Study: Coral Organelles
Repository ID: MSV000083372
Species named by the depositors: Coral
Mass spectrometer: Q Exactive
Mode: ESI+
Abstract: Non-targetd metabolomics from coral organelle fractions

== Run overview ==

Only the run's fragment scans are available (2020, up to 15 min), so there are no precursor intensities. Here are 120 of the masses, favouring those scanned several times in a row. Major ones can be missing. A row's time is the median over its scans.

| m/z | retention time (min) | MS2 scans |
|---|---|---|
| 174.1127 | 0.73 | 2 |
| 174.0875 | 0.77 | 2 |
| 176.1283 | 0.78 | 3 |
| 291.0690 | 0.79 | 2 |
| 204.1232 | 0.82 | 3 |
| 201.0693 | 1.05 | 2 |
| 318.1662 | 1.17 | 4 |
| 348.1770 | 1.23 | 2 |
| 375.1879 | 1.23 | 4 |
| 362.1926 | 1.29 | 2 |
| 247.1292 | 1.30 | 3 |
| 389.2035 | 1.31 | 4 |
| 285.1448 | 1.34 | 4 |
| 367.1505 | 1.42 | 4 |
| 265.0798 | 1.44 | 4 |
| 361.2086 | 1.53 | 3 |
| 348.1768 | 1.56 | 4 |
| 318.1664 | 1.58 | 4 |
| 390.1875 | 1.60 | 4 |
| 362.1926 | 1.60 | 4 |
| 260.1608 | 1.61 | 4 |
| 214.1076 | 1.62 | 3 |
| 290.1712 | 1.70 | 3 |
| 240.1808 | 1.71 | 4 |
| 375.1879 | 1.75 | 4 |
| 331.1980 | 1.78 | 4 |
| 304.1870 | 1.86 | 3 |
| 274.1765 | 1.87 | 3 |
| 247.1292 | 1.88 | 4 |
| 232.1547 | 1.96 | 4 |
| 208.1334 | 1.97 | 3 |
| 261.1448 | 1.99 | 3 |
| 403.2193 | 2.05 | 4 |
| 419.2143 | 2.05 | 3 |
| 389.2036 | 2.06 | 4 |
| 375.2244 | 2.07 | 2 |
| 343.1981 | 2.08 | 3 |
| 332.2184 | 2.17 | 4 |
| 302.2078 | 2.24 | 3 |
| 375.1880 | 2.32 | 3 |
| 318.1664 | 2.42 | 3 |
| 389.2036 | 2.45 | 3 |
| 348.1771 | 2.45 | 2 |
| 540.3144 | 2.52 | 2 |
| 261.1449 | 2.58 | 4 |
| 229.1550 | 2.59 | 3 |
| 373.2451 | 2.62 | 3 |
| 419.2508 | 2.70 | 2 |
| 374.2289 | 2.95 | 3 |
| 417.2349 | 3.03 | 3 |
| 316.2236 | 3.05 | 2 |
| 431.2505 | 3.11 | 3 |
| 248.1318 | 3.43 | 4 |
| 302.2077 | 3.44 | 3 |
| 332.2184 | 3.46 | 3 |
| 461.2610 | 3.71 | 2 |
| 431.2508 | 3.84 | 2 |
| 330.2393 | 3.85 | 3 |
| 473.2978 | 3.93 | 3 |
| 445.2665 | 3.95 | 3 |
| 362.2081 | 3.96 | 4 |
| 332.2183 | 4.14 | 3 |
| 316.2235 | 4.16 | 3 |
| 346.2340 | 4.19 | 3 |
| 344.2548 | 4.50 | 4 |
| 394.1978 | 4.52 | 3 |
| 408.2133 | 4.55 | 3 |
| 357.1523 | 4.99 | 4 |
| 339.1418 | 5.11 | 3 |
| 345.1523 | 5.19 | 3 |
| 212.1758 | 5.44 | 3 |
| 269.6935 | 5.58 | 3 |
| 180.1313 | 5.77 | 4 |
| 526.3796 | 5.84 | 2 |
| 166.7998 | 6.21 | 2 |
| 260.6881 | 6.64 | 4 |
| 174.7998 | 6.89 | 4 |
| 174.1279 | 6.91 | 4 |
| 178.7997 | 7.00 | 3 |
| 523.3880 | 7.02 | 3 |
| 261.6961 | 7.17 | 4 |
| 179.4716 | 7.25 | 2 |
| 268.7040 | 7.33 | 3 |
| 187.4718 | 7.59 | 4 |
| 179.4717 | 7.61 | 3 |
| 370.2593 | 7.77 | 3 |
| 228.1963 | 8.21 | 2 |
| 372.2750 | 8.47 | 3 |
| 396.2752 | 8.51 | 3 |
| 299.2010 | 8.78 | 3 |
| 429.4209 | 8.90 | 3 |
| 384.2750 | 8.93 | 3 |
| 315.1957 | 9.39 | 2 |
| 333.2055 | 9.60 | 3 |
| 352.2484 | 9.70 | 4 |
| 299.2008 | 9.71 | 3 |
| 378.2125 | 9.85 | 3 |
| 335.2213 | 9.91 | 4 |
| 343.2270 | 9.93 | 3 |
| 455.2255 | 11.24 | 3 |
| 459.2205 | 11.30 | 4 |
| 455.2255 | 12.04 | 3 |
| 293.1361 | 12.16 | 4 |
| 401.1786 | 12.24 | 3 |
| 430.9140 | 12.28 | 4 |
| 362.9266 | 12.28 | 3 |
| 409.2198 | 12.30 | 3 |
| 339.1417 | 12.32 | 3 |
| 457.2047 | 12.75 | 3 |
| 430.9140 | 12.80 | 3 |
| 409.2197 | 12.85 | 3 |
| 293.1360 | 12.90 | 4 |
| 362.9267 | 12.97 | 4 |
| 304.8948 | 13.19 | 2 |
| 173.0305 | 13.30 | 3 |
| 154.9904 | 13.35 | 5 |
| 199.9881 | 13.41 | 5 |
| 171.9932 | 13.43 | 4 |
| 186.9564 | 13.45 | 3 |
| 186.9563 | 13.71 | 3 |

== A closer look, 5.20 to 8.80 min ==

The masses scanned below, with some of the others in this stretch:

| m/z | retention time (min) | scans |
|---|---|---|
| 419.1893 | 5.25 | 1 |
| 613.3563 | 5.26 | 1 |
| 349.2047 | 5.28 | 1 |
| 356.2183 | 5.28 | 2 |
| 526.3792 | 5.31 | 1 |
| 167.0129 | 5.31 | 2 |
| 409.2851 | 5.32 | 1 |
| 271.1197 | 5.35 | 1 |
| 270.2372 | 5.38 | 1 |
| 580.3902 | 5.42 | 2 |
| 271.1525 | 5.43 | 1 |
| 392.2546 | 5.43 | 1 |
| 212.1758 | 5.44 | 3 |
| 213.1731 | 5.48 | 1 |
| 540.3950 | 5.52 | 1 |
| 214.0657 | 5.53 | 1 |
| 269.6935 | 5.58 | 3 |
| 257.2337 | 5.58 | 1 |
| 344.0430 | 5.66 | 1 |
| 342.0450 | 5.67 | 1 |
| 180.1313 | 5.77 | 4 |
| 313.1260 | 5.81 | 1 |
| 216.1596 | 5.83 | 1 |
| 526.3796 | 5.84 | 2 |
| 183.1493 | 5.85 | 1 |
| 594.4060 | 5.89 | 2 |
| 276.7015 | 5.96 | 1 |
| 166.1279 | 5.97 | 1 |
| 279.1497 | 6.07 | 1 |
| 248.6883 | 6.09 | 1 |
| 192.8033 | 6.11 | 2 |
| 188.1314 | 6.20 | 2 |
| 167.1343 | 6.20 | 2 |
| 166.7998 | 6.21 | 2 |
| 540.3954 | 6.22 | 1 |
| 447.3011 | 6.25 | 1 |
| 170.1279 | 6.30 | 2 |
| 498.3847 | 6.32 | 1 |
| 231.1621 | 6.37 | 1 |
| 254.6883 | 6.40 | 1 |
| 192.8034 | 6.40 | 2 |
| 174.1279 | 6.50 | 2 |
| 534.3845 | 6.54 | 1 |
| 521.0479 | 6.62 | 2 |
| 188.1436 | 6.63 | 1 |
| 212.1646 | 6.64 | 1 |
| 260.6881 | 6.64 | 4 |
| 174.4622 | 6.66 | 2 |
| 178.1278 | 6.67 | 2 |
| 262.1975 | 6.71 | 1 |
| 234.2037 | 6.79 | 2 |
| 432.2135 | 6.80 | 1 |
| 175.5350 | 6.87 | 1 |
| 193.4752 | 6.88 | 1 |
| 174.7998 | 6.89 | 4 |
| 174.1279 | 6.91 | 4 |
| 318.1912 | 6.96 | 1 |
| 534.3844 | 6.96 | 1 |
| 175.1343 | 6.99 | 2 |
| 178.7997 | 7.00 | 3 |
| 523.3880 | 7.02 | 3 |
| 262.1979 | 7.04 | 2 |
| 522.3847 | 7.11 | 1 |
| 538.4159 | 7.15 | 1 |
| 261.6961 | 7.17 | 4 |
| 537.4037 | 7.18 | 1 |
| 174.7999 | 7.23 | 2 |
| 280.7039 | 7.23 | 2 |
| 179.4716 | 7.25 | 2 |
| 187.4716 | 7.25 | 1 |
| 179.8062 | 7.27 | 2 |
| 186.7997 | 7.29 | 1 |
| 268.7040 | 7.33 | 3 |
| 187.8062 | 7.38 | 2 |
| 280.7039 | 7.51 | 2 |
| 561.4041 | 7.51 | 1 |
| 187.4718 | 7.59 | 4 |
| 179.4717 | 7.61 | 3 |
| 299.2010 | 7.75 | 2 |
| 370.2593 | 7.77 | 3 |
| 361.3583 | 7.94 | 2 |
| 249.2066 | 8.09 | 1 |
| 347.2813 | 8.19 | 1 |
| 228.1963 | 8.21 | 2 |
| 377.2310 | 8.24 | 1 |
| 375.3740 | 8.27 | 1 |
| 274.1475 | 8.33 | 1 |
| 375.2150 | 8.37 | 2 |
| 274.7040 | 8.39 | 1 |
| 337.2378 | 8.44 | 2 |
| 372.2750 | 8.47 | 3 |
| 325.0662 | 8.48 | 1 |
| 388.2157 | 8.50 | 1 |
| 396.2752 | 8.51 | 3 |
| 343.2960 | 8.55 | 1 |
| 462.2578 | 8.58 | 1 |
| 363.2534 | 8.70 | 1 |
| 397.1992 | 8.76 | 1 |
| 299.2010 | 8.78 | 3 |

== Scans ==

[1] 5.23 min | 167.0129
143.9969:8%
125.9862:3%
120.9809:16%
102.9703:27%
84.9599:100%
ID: Likely inorganic or metal-containing ion. (p = 0.80)

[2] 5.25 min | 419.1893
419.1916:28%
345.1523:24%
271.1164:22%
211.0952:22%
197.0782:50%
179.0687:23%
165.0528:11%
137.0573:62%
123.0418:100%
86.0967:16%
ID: Fragments with one fitting formula: 86.0967 C5H12N+.

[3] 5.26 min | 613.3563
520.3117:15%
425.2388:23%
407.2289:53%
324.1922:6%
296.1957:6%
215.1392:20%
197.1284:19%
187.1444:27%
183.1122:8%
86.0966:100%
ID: Fragments with one fitting formula: 86.0966 C5H12N+.

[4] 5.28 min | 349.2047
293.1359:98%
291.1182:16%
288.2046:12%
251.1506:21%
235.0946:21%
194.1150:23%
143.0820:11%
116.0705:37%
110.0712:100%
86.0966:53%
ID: Fragments with one fitting formula: 143.0820 C6H11N2O2+, 116.0705 C5H10NO2+, 110.0712 C5H8N3+, 86.0966 C5H12N+.

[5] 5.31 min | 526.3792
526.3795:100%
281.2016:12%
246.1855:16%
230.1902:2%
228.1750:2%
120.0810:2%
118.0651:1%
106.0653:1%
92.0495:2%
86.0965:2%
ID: Formula candidates: C35H48N3O+, score 0.22. Fragments with one fitting formula: 120.0810 C8H10N+, 118.0651 C8H8N+, 106.0653 C7H8N+, 92.0495 C6H6N+, 86.0965 C5H12N+.

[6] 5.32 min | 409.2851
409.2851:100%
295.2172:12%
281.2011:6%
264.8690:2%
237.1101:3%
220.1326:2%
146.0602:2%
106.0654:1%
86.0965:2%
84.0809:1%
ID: Formula candidates: C26H37N2O2+, score 0.81. If right, neutral C26H36N2O2, [M+H]+. Assuming C26H37N2O2+: assigned product ions: 295.2172 C20H27N2+, 281.2011 C19H25N2+, 220.1326 C13H18NO2+, 146.0602 C9H8NO+, 106.0654 C7H8N+, 86.0965 C5H12N+, 84.0809 C5H10N+.

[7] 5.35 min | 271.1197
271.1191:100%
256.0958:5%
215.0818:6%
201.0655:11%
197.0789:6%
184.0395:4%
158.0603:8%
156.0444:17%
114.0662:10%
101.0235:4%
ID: Formula candidates: C14H15N4O2+, score 0.14. Fragments with one fitting formula: 101.0235 C4H5O3+.

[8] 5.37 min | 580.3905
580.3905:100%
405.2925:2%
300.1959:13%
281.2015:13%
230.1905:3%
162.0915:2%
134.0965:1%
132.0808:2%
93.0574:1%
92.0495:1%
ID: Fragments with one fitting formula: 134.0965 C9H12N+, 132.0808 C9H10N+, 92.0495 C6H6N+.

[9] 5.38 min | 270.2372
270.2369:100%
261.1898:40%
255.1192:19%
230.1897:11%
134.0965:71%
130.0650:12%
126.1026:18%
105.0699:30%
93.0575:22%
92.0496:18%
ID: Not annotated.

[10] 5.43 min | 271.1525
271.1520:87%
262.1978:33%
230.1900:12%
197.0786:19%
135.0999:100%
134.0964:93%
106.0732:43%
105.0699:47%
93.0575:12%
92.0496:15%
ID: Ion formula C17H20NO2+; adduct and structure open. The selected precursor is its M+1 isotope peak.

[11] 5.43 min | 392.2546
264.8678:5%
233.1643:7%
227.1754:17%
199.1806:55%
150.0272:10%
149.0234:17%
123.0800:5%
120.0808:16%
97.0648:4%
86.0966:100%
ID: Tentatively Leu-Leu-Phe, CC(C)CC(N)C(=O)NC(CC(C)C)C(=O)NC(Cc1ccccc1)C(=O)O or a related isomer (C21H33N3O4, [M+H]+). (p = 0.52). Class: Polypeptides.
Ranked candidates for C21H33N3O4 [M+H]+: 0.21 Leu-Leu-Phe, CC(C)CC(N)C(=O)NC(CC(C)C)C(=O)NC(Cc1ccccc1)C(=O)O; 0.05 Ile-Leu-Phe, CCC(C)C(N)C(=O)NC(CC(C)C)C(=O)NC(Cc1ccccc1)C(=O)O; 0.05 Leu-Ile-Phe, CCC(C)C(NC(=O)C(N)CC(C)C)C(=O)NC(Cc1ccccc1)C(=O)O; 0.04 Ile-Ile-Phe, CCC(C)C(N)C(=O)NC(C(=O)NC(Cc1ccccc1)C(=O)O)C(C)CC; 0.65 none of these
Peak formulas, by exact mass: m/z 233.1643 C14H21N2O+; m/z 227.1754 C12H23N2O2+; m/z 199.1806 C11H23N2O+; m/z 149.0234 C8H5O3+; m/z 123.0800 C8H11O+; m/z 120.0808 C8H10N+; m/z 86.0966 C5H12N+

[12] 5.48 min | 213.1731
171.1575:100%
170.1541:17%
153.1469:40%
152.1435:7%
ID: Fragments with one fitting formula: 170.1541 C10H20NO+, 152.1435 C10H18N+.

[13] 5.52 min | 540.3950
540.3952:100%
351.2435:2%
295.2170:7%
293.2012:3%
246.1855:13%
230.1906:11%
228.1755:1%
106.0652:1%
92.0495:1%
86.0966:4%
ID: Formula candidates: C36H50N3O+, score 0.11. Fragments with one fitting formula: 106.0652 C7H8N+, 92.0495 C6H6N+, 86.0966 C5H12N+.

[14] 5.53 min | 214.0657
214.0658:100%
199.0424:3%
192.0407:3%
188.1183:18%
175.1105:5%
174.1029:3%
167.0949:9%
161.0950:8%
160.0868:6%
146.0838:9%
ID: No annotation.

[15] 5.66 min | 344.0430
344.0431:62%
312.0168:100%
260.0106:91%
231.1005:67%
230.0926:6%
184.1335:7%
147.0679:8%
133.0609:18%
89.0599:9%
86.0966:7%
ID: Mass differences fit CH4O to 312.0168. Fragments with one fitting formula: 89.0599 C4H9O2+, 86.0966 C5H12N+.

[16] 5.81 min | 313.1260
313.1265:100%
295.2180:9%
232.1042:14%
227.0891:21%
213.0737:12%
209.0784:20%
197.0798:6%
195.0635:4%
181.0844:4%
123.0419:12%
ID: Mass differences fit C5H8O4 to 181.0844.

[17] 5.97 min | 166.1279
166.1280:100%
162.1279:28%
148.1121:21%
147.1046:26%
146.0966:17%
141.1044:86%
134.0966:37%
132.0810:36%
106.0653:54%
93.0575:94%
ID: No annotation.

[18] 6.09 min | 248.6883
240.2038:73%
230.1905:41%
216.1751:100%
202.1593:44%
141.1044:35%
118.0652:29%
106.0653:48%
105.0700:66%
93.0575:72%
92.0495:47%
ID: Not annotated.

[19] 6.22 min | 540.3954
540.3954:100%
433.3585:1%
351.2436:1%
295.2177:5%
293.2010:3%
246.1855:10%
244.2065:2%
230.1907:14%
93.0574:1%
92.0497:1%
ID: Formula candidates: C36H50N3O+, score 0.28. Fragments with one fitting formula: 92.0497 C6H6N+.

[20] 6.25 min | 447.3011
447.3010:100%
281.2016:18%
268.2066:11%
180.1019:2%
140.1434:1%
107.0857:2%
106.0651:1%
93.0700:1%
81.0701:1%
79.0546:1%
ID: Tentative composition C29H39N2O2+. (p = 0.65).
Peak formulas, by exact mass: m/z 447.3010 C29H39N2O2+ (precursor); m/z 281.2016 C19H25N2+; m/z 268.2066 C19H26N+; m/z 180.1019 C10H14NO2+; m/z 140.1434 C9H18N+; m/z 107.0857 C8H11+; m/z 106.0651 C7H8N+; m/z 93.0700 C7H9+; m/z 81.0701 C6H9+; m/z 79.0546 C6H7+

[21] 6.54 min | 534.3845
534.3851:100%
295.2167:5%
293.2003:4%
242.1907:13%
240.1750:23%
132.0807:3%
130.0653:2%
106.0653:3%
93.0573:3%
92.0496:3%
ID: Fragments with one fitting formula: 132.0807 C9H10N+, 130.0653 C9H8N+, 106.0653 C7H8N+, 92.0496 C6H6N+.

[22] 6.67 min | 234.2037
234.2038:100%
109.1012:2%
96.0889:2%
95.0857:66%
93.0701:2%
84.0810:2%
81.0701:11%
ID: Not annotated.

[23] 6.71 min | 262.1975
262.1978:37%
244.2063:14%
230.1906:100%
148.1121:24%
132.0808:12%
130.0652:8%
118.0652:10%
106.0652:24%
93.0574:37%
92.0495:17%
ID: Not annotated.

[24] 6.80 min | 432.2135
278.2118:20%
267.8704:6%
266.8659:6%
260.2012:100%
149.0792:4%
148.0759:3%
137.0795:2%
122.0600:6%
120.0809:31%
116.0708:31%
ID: Formula candidates: C22H30N3O6+, score 0.78. If right, neutral C22H29N3O6, [M+H]+. Assuming C22H30N3O6+: assigned ions: 260.2012 C17H26NO+, 122.0600 C7H8NO+, 120.0809 C8H10N+, 116.0708 C5H10NO2+.

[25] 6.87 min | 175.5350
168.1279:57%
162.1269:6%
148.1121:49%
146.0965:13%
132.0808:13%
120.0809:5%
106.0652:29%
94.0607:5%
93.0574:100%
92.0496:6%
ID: Unassigned.

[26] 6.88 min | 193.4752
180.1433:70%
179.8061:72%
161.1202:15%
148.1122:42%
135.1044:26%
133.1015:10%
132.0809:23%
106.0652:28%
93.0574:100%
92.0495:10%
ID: Not annotated.

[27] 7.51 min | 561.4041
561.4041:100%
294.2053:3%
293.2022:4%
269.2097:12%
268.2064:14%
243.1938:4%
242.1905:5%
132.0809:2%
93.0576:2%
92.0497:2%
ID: Fragments with one fitting formula: 132.0809 C9H10N+, 92.0497 C6H6N+.

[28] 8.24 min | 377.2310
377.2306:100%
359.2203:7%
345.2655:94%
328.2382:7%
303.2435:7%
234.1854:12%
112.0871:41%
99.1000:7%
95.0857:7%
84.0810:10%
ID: Fragments with one fitting formula: 112.0871 C5H10N3+, 95.0857 C7H11+, 84.0810 C5H10N+.

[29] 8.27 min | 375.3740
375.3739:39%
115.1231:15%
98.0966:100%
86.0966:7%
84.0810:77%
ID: The ion is best explained as C25H47N2+.
Peak formulas, by exact mass: m/z 375.3739 C25H47N2+ (precursor); m/z 115.1231 C6H15N2+; m/z 98.0966 C6H12N+; m/z 86.0966 C5H12N+; m/z 84.0810 C5H10N+

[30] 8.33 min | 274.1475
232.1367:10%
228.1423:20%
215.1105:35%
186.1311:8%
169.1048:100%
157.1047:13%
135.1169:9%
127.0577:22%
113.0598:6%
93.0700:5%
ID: Likely formula C13H23NO3S ([M+H]+, ion C13H24NO3S+). (p = 0.95). Class: Carboxylic acids and derivatives.
Peak formulas, by exact mass: m/z 232.1367 C11H22NO2S+ (C2H2O lost); m/z 228.1423 C12H22NOS+ (CH2O2 lost); m/z 215.1105 C11H19O2S+ (C2H5NO lost); m/z 186.1311 C10H20NS+ (C3H4O3 lost); m/z 169.1048 C10H17S+; m/z 157.1047 C9H17S+; m/z 135.1169 C10H15+; m/z 127.0577 C7H11S+; m/z 113.0598 C6H9O2+; m/z 93.0700 C7H9+

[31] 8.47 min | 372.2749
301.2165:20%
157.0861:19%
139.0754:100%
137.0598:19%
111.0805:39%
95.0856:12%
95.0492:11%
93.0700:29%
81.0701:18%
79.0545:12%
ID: Likely formula C20H34O5 ([M+NH4]+, ion C20H38NO5+). (p = 0.98). Class: Fatty Acyls.
Peak formulas, by exact mass: m/z 301.2165 C20H29O2+; m/z 157.0861 C8H13O3+; m/z 139.0754 C8H11O2+; m/z 137.0598 C8H9O2+; m/z 111.0805 C7H11O+; m/z 95.0856 C7H11+; m/z 95.0492 C6H7O+; m/z 93.0700 C7H9+; m/z 81.0701 C6H9+; m/z 79.0545 C6H7+

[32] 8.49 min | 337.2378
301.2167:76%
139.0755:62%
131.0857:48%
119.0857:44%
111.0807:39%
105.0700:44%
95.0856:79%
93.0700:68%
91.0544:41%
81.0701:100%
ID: Elutes with scan 31, and together they fit one molecule, C20H34O5, as [M+NH4]+ there and [M+H-H2O]+ here. So this ion is probably C20H33O4+.
Peak formulas, by exact mass: m/z 301.2167 C20H29O2+ (2 H2O lost); m/z 139.0755 C8H11O2+; m/z 131.0857 C10H11+; m/z 119.0857 C9H11+; m/z 111.0807 C7H11O+; m/z 105.0700 C8H9+; m/z 95.0856 C7H11+; m/z 93.0700 C7H9+; m/z 91.0544 C7H7+; m/z 81.0701 C6H9+

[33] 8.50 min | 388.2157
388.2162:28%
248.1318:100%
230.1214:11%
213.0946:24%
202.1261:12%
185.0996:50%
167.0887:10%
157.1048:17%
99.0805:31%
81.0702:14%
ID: Likely formula C19H33NO5S ([M+H]+, ion C19H34NO5S+). (p = 0.81). Class: Carboxylic acids and derivatives.
Peak formulas, by exact mass: m/z 388.2162 C19H34NO5S+ (precursor); m/z 248.1318 C11H22NO3S+; m/z 230.1214 C11H20NO2S+; m/z 213.0946 C11H17O2S+; m/z 202.1261 C10H20NOS+; m/z 185.0996 C10H17OS+; m/z 167.0887 C10H15S+; m/z 157.1048 C9H17S+; m/z 99.0805 C6H11O+; m/z 81.0702 C6H9+

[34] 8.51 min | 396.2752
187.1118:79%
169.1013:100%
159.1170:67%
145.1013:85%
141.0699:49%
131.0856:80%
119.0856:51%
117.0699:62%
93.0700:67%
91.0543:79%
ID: Ion formula C22H38NO5+; adduct and structure open. (p = 1.00).
Peak formulas, by exact mass: m/z 187.1118 C13H15O+; m/z 169.1013 C13H13+; m/z 159.1170 C12H15+; m/z 145.1013 C11H13+; m/z 141.0699 C11H9+; m/z 131.0856 C10H11+; m/z 119.0856 C9H11+; m/z 117.0699 C9H9+; m/z 93.0700 C7H9+; m/z 91.0543 C7H7+

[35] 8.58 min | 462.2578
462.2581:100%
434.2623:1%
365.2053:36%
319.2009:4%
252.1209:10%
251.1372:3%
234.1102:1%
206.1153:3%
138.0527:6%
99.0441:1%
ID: Likely formula C22H37N3O6 ([M+Na]+, ion C22H37N3NaO6+). (p = 0.97). Class: Carboxylic acids and derivatives.
Peak formulas, by exact mass: m/z 462.2581 C22H37N3NaO6+ (precursor); m/z 365.2053 C17H30N2NaO5+ (C5H7NO lost); m/z 252.1209 C11H19NNaO4+; m/z 251.1372 C11H20N2NaO3+; m/z 206.1153 C10H17NNaO2+; m/z 138.0527 C5H9NNaO2+

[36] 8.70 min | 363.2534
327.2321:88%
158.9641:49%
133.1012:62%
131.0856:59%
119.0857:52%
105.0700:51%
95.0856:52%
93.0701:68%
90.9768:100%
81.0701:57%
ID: Ion formula C22H35O4+; adduct and structure open. (p = 1.00).
Peak formulas, by exact mass: m/z 327.2321 C22H31O2+ (2 H2O lost); m/z 133.1012 C10H13+; m/z 131.0856 C10H11+; m/z 119.0857 C9H11+; m/z 105.0700 C8H9+; m/z 95.0856 C7H11+; m/z 93.0701 C7H9+; m/z 81.0701 C6H9+

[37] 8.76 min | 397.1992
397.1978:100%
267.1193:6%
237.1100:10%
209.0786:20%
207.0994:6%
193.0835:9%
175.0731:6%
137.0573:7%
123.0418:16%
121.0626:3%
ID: Likely formula C22H30O5 ([M+Na]+, ion C22H30NaO5+). (p = 0.72).
Peak formulas, by exact mass: m/z 397.1978 C22H30NaO5+ (precursor); m/z 237.1100 C11H18NaO4+; m/z 209.0786 C9H14NaO4+; m/z 207.0994 C10H16NaO3+; m/z 193.0835 C9H14NaO3+; m/z 175.0731 C9H12NaO2+; m/z 137.0573 C6H10NaO2+; m/z 123.0418 C5H8NaO2+; m/z 121.0626 C6H10NaO+

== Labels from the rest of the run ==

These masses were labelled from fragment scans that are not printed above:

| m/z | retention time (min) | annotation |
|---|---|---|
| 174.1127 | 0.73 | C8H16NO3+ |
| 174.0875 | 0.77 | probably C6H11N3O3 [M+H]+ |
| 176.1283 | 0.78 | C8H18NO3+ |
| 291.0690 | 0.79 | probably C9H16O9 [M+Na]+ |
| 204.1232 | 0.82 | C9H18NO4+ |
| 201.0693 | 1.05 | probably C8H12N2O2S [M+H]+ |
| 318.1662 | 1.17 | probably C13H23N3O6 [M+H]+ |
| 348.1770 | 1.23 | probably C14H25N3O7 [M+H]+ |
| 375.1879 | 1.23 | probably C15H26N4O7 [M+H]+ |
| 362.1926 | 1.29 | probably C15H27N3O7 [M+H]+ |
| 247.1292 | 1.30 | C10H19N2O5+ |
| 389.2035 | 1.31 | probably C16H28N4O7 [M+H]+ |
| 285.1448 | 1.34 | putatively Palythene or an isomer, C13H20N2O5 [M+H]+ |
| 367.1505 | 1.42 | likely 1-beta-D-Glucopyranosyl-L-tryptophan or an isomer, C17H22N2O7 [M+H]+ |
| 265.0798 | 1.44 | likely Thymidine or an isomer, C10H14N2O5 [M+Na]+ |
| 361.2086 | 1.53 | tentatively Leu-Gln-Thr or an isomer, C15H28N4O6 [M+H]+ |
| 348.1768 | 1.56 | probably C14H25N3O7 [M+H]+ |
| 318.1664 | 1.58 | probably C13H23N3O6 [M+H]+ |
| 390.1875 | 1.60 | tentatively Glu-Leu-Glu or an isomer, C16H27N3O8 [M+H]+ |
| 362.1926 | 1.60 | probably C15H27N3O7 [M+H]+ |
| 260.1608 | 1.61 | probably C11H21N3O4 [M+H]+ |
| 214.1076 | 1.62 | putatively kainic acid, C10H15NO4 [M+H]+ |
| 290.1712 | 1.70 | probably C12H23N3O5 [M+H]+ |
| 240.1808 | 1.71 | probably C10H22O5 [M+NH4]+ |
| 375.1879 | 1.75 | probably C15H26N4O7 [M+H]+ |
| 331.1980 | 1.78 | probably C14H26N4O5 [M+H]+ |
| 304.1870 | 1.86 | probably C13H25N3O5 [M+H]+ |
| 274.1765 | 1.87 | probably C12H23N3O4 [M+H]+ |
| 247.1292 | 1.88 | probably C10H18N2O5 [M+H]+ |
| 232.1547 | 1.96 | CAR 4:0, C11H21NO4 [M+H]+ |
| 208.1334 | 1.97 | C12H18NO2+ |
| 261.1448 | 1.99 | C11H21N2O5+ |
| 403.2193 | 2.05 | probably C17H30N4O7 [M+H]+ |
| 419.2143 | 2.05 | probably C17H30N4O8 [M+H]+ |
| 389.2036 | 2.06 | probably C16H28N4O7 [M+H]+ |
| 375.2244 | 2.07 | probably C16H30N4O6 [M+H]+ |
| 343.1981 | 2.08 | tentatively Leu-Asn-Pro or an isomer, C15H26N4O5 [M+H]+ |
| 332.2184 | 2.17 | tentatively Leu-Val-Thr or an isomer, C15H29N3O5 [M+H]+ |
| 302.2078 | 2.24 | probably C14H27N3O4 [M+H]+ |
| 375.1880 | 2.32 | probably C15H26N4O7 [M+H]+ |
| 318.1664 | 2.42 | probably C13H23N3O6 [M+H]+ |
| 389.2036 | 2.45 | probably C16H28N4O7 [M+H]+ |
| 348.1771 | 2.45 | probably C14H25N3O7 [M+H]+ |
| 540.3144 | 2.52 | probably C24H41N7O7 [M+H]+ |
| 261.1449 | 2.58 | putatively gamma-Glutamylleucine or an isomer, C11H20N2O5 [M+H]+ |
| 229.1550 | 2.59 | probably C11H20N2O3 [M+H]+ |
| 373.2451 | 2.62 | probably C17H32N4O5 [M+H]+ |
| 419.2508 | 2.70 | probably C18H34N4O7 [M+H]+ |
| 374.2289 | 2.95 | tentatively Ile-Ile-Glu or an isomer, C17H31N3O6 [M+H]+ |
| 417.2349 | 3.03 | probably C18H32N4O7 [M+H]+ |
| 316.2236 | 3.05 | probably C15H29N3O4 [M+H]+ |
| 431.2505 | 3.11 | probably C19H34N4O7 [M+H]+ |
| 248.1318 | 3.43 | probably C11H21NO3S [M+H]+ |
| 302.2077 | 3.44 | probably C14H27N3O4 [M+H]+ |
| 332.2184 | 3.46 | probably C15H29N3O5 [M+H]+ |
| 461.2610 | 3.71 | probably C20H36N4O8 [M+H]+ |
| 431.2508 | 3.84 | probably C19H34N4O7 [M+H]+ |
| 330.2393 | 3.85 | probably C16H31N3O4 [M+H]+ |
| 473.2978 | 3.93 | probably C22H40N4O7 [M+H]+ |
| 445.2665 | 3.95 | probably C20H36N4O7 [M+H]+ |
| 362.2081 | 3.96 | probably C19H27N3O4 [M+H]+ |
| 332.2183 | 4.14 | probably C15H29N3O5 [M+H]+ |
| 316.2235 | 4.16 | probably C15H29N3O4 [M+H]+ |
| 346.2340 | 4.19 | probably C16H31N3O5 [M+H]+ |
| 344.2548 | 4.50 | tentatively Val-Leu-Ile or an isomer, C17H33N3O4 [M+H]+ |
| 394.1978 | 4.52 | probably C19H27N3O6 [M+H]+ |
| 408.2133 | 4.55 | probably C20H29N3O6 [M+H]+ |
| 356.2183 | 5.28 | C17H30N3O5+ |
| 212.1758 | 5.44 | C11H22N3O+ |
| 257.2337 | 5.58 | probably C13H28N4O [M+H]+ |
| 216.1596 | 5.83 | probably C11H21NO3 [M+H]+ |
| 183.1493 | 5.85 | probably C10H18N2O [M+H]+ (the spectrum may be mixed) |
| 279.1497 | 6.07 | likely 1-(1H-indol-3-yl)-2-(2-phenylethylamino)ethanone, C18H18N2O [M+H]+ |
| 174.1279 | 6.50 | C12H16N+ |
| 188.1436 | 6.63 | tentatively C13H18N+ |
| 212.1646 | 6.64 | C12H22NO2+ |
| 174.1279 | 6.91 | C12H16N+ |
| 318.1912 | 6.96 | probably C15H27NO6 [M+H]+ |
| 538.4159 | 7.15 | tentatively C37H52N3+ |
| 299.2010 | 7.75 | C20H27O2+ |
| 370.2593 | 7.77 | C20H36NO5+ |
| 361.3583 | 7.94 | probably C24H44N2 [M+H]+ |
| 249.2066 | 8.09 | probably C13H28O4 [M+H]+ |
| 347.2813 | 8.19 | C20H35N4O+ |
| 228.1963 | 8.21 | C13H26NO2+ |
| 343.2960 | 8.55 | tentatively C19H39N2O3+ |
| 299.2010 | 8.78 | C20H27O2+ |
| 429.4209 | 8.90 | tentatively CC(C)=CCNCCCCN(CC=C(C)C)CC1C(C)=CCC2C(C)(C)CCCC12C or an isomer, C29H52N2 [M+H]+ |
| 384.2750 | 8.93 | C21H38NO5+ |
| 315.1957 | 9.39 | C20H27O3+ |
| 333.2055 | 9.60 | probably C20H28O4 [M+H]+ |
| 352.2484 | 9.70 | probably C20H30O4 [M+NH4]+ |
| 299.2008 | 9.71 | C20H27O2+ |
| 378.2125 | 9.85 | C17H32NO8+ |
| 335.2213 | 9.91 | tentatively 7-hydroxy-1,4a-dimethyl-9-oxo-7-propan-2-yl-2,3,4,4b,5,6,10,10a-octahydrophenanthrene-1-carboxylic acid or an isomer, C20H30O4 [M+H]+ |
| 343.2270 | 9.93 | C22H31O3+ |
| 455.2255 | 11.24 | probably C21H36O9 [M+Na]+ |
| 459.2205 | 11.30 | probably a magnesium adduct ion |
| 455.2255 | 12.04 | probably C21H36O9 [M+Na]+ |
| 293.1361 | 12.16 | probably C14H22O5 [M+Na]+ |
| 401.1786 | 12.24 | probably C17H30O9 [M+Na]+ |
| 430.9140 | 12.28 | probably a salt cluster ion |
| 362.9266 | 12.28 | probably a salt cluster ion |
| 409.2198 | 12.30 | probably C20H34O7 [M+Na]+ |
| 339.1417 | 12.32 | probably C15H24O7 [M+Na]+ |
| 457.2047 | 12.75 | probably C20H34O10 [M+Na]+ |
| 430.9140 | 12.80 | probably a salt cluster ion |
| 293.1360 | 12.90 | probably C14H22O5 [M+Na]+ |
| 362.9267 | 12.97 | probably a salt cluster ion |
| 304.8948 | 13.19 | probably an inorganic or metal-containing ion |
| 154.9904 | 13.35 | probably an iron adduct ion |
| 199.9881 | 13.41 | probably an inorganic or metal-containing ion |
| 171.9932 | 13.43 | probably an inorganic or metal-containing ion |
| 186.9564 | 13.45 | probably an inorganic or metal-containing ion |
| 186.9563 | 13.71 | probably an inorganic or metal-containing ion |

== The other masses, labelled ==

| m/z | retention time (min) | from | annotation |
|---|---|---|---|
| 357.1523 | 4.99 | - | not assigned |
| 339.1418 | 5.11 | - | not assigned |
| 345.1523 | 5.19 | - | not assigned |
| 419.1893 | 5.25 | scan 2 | not assigned |
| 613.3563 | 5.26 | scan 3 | not assigned |
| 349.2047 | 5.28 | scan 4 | not assigned |
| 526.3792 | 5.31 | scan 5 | not assigned |
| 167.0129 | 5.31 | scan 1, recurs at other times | probably an inorganic or metal-containing ion (perhaps background, or a peak's tail) |
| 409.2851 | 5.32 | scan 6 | not assigned |
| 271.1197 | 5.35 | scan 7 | not assigned |
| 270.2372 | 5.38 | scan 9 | not assigned |
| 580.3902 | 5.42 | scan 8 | not assigned |
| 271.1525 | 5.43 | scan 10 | perhaps an isotope peak of C17H20NO2+ |
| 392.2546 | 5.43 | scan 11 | tentatively Leu-Leu-Phe or an isomer, C21H33N3O4 [M+H]+ |
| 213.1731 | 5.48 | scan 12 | not assigned |
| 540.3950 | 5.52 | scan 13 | not assigned |
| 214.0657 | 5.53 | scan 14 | not assigned |
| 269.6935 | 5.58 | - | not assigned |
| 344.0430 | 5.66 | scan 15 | not assigned |
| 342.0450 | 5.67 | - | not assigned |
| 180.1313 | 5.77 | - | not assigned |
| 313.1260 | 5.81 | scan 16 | not assigned |
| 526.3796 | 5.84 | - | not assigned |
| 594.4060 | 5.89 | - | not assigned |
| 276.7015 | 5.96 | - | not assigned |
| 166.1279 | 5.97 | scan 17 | not assigned |
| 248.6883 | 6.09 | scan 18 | not assigned |
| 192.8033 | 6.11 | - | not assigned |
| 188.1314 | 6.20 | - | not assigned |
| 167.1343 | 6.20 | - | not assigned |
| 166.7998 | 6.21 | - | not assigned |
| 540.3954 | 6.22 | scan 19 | not assigned |
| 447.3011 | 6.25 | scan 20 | tentatively C29H39N2O2+ |
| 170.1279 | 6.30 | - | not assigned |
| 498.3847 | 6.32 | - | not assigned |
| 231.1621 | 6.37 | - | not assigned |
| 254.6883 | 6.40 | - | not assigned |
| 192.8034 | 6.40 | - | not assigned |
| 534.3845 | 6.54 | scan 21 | not assigned |
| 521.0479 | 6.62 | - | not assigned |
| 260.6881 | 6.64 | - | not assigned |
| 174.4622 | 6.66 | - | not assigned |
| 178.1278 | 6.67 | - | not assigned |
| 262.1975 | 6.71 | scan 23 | not assigned |
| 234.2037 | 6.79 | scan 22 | not assigned |
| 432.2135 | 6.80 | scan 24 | not assigned |
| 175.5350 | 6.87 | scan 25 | not assigned |
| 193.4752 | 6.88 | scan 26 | not assigned |
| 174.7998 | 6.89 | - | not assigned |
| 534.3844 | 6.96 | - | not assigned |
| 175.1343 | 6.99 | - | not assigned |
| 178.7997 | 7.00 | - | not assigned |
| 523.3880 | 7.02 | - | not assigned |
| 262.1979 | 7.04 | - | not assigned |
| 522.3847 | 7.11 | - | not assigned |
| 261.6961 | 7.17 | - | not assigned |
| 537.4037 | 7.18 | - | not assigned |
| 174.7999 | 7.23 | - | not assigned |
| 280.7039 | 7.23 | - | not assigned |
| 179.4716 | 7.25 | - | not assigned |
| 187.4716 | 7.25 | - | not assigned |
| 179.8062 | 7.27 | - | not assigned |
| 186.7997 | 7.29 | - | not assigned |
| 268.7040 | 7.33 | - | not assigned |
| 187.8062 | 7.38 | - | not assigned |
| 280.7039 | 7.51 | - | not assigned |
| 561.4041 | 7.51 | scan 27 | not assigned |
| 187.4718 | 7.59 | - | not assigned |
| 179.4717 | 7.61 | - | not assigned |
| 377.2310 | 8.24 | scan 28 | not assigned |
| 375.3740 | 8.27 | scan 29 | C25H47N2+ |
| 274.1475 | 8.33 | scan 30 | probably C13H23NO3S [M+H]+ |
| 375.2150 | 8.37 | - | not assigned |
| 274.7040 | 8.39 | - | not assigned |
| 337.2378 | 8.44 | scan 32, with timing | probably [M+H-H2O]+ of the molecule that gives 372.2750 (C20H34O5) |
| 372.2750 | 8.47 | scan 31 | probably C20H34O5 [M+NH4]+ |
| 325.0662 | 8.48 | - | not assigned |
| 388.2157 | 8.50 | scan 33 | probably C19H33NO5S [M+H]+ |
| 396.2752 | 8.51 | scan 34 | C22H38NO5+ |
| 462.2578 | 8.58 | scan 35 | probably C22H37N3O6 [M+Na]+ |
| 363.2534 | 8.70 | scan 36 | C22H35O4+ |
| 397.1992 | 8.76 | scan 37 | probably C22H30O5 [M+Na]+ |
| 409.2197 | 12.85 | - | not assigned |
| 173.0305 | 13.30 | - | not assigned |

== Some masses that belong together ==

- At 8.47 min, 2 masses probably come from one molecule, C20H34O5: 372.2750 [M+NH4]+ and 337.2378 [M+H-H2O]+.